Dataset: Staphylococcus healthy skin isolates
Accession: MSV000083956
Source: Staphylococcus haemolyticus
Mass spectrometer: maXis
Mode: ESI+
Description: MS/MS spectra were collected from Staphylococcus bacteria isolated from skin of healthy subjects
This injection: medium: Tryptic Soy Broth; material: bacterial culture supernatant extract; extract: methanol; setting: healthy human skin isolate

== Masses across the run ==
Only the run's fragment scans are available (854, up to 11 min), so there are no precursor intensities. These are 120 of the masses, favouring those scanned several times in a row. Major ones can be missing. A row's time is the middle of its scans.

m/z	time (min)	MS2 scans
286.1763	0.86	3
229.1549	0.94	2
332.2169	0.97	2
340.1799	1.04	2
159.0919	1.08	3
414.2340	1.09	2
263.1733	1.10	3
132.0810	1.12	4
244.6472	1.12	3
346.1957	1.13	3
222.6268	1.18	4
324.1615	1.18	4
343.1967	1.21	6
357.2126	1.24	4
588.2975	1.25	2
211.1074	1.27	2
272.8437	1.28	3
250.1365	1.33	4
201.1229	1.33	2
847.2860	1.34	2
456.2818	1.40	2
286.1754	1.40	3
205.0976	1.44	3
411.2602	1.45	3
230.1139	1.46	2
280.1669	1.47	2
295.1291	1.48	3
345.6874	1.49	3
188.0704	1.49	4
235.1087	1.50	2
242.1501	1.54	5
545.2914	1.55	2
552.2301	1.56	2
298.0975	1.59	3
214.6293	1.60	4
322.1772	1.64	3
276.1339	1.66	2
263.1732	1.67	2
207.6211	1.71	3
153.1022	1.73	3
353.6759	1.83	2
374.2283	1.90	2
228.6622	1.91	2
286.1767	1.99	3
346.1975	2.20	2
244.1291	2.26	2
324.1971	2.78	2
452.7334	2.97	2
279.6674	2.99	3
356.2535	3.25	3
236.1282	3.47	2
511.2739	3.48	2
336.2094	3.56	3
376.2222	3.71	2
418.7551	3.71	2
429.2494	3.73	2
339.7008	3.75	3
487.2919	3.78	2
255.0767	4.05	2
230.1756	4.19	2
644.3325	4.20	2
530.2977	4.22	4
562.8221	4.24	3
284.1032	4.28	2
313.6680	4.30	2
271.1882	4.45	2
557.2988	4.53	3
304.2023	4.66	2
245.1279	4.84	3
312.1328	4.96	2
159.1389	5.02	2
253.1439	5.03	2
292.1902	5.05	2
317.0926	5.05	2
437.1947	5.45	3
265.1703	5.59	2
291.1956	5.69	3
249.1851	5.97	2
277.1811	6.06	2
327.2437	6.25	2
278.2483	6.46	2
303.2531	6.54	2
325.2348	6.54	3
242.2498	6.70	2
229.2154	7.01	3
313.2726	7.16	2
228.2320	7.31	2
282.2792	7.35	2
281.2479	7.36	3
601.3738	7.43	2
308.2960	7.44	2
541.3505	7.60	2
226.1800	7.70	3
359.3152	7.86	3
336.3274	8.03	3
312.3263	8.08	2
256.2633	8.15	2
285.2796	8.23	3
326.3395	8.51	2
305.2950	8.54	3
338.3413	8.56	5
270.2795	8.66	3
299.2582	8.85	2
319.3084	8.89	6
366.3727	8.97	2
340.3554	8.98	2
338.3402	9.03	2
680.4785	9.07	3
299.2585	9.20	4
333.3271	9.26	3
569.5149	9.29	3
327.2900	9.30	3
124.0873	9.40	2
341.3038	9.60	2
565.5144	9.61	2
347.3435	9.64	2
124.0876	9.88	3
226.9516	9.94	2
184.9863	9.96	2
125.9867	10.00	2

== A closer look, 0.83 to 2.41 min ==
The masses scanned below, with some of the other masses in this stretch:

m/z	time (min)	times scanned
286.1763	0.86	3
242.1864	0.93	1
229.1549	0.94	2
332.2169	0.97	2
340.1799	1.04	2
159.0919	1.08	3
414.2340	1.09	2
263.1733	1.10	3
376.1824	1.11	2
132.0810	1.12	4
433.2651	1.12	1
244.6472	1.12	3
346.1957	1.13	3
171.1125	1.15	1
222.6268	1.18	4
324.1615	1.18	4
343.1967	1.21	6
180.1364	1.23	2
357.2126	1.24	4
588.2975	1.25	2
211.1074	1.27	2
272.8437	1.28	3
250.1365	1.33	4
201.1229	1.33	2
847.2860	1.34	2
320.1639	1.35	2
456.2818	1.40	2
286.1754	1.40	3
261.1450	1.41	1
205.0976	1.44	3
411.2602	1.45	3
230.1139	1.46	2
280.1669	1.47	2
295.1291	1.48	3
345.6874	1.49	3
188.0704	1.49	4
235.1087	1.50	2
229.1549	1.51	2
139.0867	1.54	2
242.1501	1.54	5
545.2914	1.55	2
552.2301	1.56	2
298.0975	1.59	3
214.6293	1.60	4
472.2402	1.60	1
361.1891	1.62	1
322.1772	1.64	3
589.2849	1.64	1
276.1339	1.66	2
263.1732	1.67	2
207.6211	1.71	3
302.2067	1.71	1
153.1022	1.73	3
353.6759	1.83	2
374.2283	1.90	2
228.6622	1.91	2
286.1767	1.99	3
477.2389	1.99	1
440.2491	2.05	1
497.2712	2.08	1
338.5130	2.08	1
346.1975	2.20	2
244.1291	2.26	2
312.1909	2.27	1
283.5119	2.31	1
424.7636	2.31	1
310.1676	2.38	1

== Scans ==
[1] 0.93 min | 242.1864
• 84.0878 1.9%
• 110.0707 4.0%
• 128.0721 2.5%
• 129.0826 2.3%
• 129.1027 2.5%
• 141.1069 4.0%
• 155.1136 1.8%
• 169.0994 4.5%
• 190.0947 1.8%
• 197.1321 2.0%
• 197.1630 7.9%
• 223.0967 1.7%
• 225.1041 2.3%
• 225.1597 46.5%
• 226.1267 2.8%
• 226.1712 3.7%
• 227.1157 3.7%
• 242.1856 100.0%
Ion formula C12H24N3O2+; adduct and structure open. This scan alone may not settle the call.
Peak assignments:
110.0707 C5H8N3+
128.0721 C6H10NO2+
129.1027 C6H13N2O+
197.1630 C11H21N2O+ loss of CH3NO
225.1597 C12H21N2O2+ loss of NH3
242.1856 precursor
Ranked candidates for C12H23N3O2 [M+H]+:
0.33 3-(4-aminobutyl)-6-(2-methylpropyl)piperazine-2,5-dione, CC(C)CC1NC(=O)C(CCCCN)NC1=O
0.08 3-(4-aminobutyl)-6-[(2S)-butan-2-yl]piperazine-2,5-dione, CCC(C)C1NC(=O)C(CCCCN)NC1=O (in silico)
0.59 other

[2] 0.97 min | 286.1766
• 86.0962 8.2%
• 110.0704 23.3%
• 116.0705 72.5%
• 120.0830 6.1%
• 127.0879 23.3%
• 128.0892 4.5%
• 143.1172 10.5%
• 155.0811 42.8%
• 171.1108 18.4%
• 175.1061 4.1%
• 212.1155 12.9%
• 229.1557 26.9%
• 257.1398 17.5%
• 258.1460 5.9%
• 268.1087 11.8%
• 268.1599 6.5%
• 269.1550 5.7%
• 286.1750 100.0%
Ion C13H24N3O4+, likely [M+H]+ of C13H23N3O4; structure open.
Peak assignments:
86.0962 C5H12N+
110.0704 C5H8N3+
116.0705 C5H10NO2+
127.0879 C6H11N2O+
143.1172 C7H15N2O+
155.0811 C7H11N2O2+
171.1108 C8H15N2O2+
175.1061 C7H15N2O3+
229.1557 C11H21N2O3+ loss of C2H3NO
286.1750 precursor
Ranked candidates for C13H23N3O4 [M+H]+:
0.16 Gly-Leu-Pro, CC(C)CC(NC(=O)CN)C(=O)N1CCCC1C(=O)O
0.07 Gly-Ile-Pro, CCC(C)C(NC(=O)CN)C(=O)N1CCCC1C(=O)O
0.77 other

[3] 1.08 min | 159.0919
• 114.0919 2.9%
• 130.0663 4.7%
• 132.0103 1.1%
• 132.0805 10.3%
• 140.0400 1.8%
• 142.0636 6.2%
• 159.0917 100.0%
Ion formula C10H11N2+; adduct and structure open.
Peak assignments:
130.0663 C9H8N+ loss of CH3N
132.0805 C9H10N+ loss of HCN
142.0636 C10H8N+ loss of NH3
159.0917 precursor

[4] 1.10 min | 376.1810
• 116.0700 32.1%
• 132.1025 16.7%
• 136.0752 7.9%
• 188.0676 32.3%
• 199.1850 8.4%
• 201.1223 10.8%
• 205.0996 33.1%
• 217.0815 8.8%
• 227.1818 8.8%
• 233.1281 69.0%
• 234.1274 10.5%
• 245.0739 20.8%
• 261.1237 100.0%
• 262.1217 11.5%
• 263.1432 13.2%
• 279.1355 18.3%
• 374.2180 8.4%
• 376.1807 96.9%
Small ions: 116.0700 C5H10NO2+. Formula: undetermined. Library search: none.

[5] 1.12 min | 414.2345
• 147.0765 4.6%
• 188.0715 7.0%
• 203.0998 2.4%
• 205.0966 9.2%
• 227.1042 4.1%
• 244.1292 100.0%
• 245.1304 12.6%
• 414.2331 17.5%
Ion C18H32N5O6+, likely [M+H]+ of C18H31N5O6; structure open. Class: Polypeptides.
Peak assignments:
147.0765 C5H11N2O3+
188.0715 C11H10NO2+
205.0966 C11H13N2O2+
244.1292 C10H18N3O4+
414.2331 precursor
Ranked candidates for C18H31N5O6 [M+H]+:
0.06 CC(N)C(=O)NC(C(=O)N1CCCC1C(=O)NC(CCC(N)=O)C(=O)O)C(C)C (in silico)
0.06 CCC(C)C(NC(=O)CN)C(=O)N1CCCC1C(=O)NC(CCC(N)=O)C(=O)O (in silico)
0.04 CC(C)CC(NC(=O)CN)C(=O)N1CCCC1C(=O)NC(CCC(N)=O)C(=O)O (in silico)
0.84 other

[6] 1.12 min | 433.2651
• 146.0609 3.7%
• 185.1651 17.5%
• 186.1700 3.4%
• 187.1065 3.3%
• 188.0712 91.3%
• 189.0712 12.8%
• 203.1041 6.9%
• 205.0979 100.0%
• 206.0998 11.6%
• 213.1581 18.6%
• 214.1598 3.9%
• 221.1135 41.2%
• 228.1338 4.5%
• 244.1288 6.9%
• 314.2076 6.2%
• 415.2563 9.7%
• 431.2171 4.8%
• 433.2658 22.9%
Ion C19H37N4O7+, likely [M+H]+ of C19H36N4O7; structure open.
Peak assignments:
185.1651 C10H21N2O+
188.0712 C11H10NO2+
189.0712 C15H9+
205.0979 C11H13N2O2+
213.1581 C11H21N2O2+
221.1135 C8H17N2O5+
228.1338 C10H18N3O3+
244.1288 C10H18N3O4+
314.2076 C15H28N3O4+
415.2563 C19H35N4O6+ loss of H2O
Ranked candidates for C19H36N4O7 [M+H]+:
0.06 CCC(C)C(N)C(=O)NC(C(=O)NC(C(=O)NC(C(=O)O)C(C)O)C(C)O)C(C)C (in silico)
0.06 CC(C)CC(N)C(=O)NC(C(=O)NC(C(=O)NC(C(=O)O)C(C)O)C(C)O)C(C)C (in silico)
0.88 other

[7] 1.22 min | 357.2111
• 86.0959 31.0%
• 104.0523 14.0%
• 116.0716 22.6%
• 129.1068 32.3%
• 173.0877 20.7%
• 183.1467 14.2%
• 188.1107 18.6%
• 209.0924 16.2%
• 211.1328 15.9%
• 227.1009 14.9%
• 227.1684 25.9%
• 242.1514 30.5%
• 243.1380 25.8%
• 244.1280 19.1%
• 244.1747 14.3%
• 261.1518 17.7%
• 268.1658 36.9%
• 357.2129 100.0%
Best ion formula, uncertain: C16H29N4O5+. This spectrum alone may not be enough to confirm it.
Peak assignments:
86.0959 C5H12N+
116.0716 C5H10NO2+
209.0924 C10H13N2O3+
211.1328 C12H19O3+
227.1009 C10H15N2O4+
242.1514 C11H20N3O3+
244.1280 C10H18N3O4+
268.1658 C13H22N3O3+ loss of C3H7NO2
357.2129 precursor
Ranked candidates for C16H28N4O5 [M+H]+:
0.15 Gln-Pro-Leu, CC(C)CC(NC(=O)C1CCCN1C(=O)C(N)CCC(N)=O)C(=O)O
0.08 Gln-Pro-Ile, CCC(C)C(NC(=O)C1CCCN1C(=O)C(N)CCC(N)=O)C(=O)O
0.77 other

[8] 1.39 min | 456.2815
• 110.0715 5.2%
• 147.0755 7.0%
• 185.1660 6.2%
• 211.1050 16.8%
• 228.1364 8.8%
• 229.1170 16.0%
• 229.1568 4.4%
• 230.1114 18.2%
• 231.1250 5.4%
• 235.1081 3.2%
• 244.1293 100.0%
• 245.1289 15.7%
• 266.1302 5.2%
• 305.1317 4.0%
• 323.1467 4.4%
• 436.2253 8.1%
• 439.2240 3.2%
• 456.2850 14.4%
Best ion formula, uncertain: C21H38N5O6+. This scan alone may not settle the call.
Peak assignments:
110.0715 C5H8N3+
147.0755 C5H11N2O3+
185.1660 C10H21N2O+
229.1170 C10H17N2O4+
244.1293 C10H18N3O4+
245.1289 C14H17N2O2+
323.1467 C17H23O6+
456.2850 precursor

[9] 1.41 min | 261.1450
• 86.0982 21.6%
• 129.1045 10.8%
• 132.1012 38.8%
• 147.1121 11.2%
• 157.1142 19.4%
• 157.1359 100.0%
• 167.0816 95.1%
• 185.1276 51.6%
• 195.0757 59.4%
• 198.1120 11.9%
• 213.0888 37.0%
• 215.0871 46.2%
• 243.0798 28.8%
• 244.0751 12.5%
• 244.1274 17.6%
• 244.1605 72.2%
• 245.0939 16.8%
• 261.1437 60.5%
Ion formula C11H21N2O5+; adduct and structure open. This scan alone may not settle the call.

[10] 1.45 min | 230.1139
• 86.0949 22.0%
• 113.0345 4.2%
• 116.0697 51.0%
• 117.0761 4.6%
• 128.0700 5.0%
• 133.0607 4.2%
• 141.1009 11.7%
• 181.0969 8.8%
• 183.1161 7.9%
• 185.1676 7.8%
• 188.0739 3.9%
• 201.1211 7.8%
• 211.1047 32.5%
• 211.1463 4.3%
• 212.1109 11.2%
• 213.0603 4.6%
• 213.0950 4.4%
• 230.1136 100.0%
Small ions: 116.0697 C5H10NO2+, 86.0949 C5H12N+. Possible markers: 86.0949 (leucine or isoleucine immonium). Formula: undetermined. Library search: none.

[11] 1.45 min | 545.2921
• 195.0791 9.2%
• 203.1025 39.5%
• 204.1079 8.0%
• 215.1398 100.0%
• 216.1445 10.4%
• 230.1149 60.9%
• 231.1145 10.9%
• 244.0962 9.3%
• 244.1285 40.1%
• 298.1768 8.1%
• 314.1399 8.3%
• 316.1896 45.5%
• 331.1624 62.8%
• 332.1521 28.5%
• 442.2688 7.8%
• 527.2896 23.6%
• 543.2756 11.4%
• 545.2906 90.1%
Ion C23H41N6O9+, likely [M+H]+ of C23H40N6O9; structure open.
Peak assignments:
195.0791 C14H11O+
215.1398 C10H19N2O3+
244.0962 C14H14NO3+
244.1285 C10H18N3O4+
331.1624 C13H23N4O6+
442.2688 C20H36N5O6+
545.2906 precursor
Ranked candidates for C23H40N6O9 [M+H]+:
0.11 CC(C)C(NC(=O)C1CCCN1C(=O)C(NC(=O)C(CCC(N)=O)NC(=O)C(N)C(C)O)C(C)O)C(=O)O (in silico)
0.09 CCC(C)C(N)C(=O)NC(C(=O)NC(C(=O)NC(CC(N)=O)C(=O)N1CCCC1C(=O)O)C(C)O)C(C)O
0.80 other

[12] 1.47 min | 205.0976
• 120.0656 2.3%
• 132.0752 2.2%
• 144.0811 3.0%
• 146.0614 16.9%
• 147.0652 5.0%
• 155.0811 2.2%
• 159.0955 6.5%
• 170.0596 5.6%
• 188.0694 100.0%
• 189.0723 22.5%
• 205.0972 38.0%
[M+H]+ of C11H12N2O2, probably Tryptophan, NC(Cc1c[nH]c2ccccc12)C(=O)O.
Peak assignments:
146.0614 C9H8NO+ loss of C2H5NO
170.0596 C11H8NO+ loss of H2O + NH3
188.0694 C11H10NO2+ loss of NH3
205.0972 precursor
Ranked candidates for C11H12N2O2 [M+H]+:
0.82 Tryptophan, NC(Cc1c[nH]c2ccccc12)C(=O)O
0.18 other

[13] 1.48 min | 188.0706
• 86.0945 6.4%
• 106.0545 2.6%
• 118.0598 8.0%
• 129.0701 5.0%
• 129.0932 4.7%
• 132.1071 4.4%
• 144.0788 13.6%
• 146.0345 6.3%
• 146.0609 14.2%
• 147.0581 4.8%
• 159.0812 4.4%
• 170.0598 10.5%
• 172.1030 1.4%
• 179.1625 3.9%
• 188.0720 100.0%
Appears at about the same time as scan 12, and the two masses fit one molecule, C11H12N2O2, as [M+H]+ there and [M+H-NH3]+ here. So this ion is probably C11H10NO2+.
Peak assignments:
129.0701 C10H9+ loss of CHNO2
144.0788 C10H10N+ loss of CO2
146.0609 C9H8NO+ loss of C2H2O
170.0598 C11H8NO+ loss of H2O
188.0720 precursor

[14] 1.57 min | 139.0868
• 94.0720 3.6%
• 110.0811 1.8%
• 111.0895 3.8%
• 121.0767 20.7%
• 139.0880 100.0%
Ion C7H11N2O+, likely [M+H]+ of C7H10N2O; structure open.
Peak assignments:
121.0767 C7H9N2+ loss of H2O
139.0880 precursor
Ranked candidates for C7H10N2O [M+H]+:
0.14 (5-cyclopropyl-1H-imidazol-2-yl)methanol, OCc1ncc(C2CC2)[nH]1
0.09 4-methyl-3-prop-2-enyl-1,4-dihydropyrazol-5-one, C=CCC1=NNC(=O)C1C
0.06 (2-cyclopropyl-1H-imidazol-5-yl)methanol, OCc1cnc(C2CC2)[nH]1
0.71 other

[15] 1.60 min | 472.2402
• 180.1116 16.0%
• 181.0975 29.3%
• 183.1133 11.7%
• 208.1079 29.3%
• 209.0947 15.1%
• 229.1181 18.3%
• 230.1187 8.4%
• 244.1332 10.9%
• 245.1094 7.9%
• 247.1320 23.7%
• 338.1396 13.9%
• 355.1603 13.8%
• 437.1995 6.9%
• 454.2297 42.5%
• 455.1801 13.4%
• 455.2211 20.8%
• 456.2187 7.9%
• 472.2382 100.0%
Ion C20H34N5O8+, likely [M+H]+ of C20H33N5O8; structure open.
Peak assignments:
180.1116 C9H14N3O+
181.0975 C9H13N2O2+
183.1133 C9H15N2O2+
208.1079 C10H14N3O2+
209.0947 C15H13O+
229.1181 C10H17N2O4+
244.1332 C15H18NO2+
247.1320 C15H19O3+
355.1603 C15H23N4O6+
437.1995 C20H29N4O7+ loss of H2O + NH3
454.2297 C20H32N5O7+ loss of H2O
472.2382 precursor

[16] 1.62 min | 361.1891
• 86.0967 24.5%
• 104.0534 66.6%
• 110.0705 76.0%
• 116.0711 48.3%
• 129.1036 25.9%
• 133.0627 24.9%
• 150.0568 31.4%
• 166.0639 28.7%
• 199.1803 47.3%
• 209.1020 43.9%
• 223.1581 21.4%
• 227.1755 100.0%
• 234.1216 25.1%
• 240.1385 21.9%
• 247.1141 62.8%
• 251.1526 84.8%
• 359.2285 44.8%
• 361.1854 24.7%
Small ions: 129.1036 C6H13N2O+, 116.0711 C5H10NO2+, 86.0967 C5H12N+. Possible markers: 86.0967 (leucine or isoleucine immonium). Formula: undetermined. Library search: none.

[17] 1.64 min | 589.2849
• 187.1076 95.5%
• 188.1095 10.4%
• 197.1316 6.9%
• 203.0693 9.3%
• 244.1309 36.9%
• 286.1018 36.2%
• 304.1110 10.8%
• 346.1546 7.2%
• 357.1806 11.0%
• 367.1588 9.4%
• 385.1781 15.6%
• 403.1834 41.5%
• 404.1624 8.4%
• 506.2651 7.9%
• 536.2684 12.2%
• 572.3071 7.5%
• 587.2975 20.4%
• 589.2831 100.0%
Ion C24H41N6O11+, likely [M+H]+ of C24H40N6O11; structure open. This scan alone may not settle the call.
Peak assignments:
187.1076 C8H15N2O3+
197.1316 C15H17+
346.1546 C9H24N5O9+
357.1806 C15H25N4O6+
589.2831 precursor

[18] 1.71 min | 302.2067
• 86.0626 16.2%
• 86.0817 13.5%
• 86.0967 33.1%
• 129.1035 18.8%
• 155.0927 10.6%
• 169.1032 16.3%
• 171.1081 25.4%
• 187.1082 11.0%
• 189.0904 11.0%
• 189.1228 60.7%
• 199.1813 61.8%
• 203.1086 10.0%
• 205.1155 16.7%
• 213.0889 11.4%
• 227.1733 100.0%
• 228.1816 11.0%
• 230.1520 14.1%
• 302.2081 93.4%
Mass differences fit C2H5NO2 to 227.1733. Small ions: 86.0967 C5H12N+. Possible markers: 86.0967 (leucine or isoleucine immonium). Formula candidates: C14H28N3O4+, score 0.15. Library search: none.

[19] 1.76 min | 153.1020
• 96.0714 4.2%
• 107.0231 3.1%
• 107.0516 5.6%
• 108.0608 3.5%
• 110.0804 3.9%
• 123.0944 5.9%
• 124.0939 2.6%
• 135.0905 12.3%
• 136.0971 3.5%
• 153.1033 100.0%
Best ion formula, uncertain: C8H13N2O+.

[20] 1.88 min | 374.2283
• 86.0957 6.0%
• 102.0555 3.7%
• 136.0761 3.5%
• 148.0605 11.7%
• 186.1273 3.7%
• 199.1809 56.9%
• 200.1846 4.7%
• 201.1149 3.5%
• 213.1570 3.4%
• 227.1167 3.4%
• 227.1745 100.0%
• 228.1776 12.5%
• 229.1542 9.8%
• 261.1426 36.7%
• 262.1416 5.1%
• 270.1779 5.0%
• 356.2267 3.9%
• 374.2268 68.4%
Ion C17H32N3O6+, likely [M+H]+ of C17H31N3O6; structure open.
Peak assignments:
86.0957 C5H12N+
148.0605 C5H10NO4+
199.1809 C11H23N2O+
227.1745 C12H23N2O2+
229.1542 C11H21N2O3+
261.1426 C11H21N2O5+
270.1779 C13H24N3O3+
374.2268 precursor
Ranked candidates for C17H31N3O6 [M+H]+:
0.06 Ile-Ile-Glu, CCC(C)C(N)C(=O)NC(C(=O)NC(CCC(=O)O)C(=O)O)C(C)CC
0.04 Leu-Ile-Glu, CCC(C)C(NC(=O)C(N)CC(C)C)C(=O)NC(CCC(=O)O)C(=O)O
0.03 Leu-Leu-Glu, CC(C)CC(N)C(=O)NC(CC(C)C)C(=O)NC(CCC(=O)O)C(=O)O
0.87 other

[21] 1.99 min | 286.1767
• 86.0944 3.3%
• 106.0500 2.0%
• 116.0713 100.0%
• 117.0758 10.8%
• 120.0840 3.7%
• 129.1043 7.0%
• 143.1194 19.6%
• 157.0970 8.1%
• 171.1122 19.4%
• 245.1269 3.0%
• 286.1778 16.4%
Ion C13H24N3O4+, likely [M+H]+ of C13H23N3O4; structure open.
Peak assignments:
116.0713 C5H10NO2+
143.1194 C7H15N2O+
157.0970 C7H13N2O2+
171.1122 C8H15N2O2+
286.1778 precursor
Ranked candidates for C13H23N3O4 [M+H]+:
0.26 Gly-Leu-Pro, CC(C)CC(NC(=O)CN)C(=O)N1CCCC1C(=O)O
0.11 Gly-Ile-Pro, CCC(C)C(NC(=O)CN)C(=O)N1CCCC1C(=O)O
0.05 CC(C)CC(N)C(=O)NCC(=O)N1CCCC1C(=O)O
0.58 other

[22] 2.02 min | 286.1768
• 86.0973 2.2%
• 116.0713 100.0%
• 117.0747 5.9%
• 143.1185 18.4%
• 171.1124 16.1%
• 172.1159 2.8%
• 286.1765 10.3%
Ion C13H24N3O4+, likely [M+H]+ of C13H23N3O4; structure open.
Peak assignments:
116.0713 C5H10NO2+
143.1185 C7H15N2O+
171.1124 C8H15N2O2+
286.1765 precursor
Ranked candidates for C13H23N3O4 [M+H]+:
0.05 Ala-Val-Pro, CC(N)C(=O)NC(C(=O)N1CCCC1C(=O)O)C(C)C
0.05 CC(C)CC(N)C(=O)NCC(=O)N1CCCC1C(=O)O
0.04 Gly-Leu-Pro, CC(C)CC(NC(=O)CN)C(=O)N1CCCC1C(=O)O
0.86 other

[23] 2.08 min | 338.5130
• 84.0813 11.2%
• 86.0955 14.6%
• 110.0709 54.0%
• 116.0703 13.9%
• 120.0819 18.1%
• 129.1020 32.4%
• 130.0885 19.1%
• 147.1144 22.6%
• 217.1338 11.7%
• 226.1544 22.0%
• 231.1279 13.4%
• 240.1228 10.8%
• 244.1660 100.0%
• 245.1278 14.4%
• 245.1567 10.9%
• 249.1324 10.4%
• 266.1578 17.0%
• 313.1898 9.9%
Small ions: 116.0703 C5H10NO2+, 86.0955 C5H12N+, 84.0813 C5H10N+. Formula: undetermined. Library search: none.

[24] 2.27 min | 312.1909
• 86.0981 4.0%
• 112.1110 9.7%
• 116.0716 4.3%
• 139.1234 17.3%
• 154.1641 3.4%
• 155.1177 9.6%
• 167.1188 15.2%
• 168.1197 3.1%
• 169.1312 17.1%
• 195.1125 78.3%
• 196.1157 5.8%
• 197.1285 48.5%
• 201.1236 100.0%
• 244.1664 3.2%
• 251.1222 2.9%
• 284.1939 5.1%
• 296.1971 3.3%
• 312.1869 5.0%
Small ions: 139.1234 C8H15N2+, 112.1110 C7H14N+. Formula candidates: C15H26N3O4+, score 0.36. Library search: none.

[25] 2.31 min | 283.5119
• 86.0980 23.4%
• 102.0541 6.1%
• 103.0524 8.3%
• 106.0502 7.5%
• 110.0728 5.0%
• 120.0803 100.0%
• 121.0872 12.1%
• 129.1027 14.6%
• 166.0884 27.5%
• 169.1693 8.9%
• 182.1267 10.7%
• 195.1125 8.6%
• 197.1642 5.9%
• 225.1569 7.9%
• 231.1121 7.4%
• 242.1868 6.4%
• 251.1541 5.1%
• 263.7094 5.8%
Formula: undetermined. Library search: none.

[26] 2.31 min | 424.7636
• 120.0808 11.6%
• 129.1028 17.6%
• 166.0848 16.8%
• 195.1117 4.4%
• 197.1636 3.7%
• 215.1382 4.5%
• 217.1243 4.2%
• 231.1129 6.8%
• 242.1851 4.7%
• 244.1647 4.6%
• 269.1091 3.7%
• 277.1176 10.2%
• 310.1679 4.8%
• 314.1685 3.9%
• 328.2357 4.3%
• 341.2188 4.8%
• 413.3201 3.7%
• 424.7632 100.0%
Formula: undetermined. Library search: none.

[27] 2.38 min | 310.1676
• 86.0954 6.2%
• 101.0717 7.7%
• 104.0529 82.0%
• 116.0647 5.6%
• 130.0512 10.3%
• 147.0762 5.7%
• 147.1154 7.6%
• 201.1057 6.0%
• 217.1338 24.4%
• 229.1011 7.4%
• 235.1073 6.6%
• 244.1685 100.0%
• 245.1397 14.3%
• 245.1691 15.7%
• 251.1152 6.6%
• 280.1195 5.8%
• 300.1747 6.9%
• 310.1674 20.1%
Small ions: 101.0717 C4H9N2O+, 86.0954 C5H12N+. Formula: undetermined. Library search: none.

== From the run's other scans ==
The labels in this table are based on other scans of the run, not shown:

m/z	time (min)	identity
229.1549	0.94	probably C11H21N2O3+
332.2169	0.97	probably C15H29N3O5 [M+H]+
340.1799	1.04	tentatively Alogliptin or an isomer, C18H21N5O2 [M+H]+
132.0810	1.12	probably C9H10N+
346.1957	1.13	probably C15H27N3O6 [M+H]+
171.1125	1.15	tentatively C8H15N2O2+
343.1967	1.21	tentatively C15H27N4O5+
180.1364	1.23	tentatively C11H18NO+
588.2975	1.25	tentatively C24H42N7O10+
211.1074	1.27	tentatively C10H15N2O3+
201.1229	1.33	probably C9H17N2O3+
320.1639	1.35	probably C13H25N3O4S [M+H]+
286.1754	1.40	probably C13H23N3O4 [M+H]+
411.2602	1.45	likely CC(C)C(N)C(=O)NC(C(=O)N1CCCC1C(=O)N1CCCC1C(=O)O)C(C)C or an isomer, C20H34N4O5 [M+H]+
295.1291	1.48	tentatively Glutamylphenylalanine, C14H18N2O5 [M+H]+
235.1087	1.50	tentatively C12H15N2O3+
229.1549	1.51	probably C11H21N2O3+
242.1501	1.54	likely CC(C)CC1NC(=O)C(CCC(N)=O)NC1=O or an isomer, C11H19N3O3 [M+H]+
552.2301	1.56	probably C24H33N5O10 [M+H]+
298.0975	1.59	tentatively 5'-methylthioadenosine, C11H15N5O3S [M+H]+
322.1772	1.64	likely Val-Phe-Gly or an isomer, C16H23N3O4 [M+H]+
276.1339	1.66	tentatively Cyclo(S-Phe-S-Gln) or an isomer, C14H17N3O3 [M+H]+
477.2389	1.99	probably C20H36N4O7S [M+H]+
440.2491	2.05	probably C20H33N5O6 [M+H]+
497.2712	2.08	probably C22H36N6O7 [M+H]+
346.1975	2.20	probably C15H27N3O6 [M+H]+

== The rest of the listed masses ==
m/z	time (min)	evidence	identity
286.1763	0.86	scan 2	probably C13H23N3O4 [M+H]+
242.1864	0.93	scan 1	probably C12H24N3O2+
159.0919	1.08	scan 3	C10H11N2+
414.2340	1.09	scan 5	probably C18H31N5O6 [M+H]+
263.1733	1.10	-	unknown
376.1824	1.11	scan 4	unknown
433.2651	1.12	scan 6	probably C19H36N4O7 [M+H]+
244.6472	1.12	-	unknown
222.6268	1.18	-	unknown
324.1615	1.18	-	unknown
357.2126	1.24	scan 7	tentatively C16H29N4O5+
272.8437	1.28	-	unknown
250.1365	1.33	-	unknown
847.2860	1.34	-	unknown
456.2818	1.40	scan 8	tentatively C21H38N5O6+
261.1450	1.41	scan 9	probably C11H21N2O5+
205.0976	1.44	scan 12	likely Tryptophan, C11H12N2O2 [M+H]+
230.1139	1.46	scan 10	unknown
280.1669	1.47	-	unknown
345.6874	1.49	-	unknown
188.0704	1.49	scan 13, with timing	probably [M+H-NH3]+ of the molecule that gives 205.0976 (likely Tryptophan)
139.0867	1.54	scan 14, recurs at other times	probably C7H10N2O [M+H]+ (perhaps background, or a peak's tail)
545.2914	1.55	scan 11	probably C23H40N6O9 [M+H]+
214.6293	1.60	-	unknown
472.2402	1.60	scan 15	probably C20H33N5O8 [M+H]+
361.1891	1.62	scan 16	unknown
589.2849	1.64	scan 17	probably C24H40N6O11 [M+H]+
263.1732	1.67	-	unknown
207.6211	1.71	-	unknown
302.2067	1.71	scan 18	unknown
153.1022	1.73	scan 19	tentatively C8H13N2O+
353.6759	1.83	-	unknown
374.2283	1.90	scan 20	probably C17H31N3O6 [M+H]+
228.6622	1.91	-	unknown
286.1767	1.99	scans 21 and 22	probably C13H23N3O4 [M+H]+
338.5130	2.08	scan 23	unknown
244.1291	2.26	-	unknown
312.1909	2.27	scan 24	unknown
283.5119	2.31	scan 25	unknown
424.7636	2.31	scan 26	unknown
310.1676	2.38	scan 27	unknown

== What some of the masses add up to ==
- At 1.44 min, 2 masses probably come from one molecule, likely Tryptophan (C11H12N2O2): 205.0976 [M+H]+ and 188.0704 [M+H-NH3]+.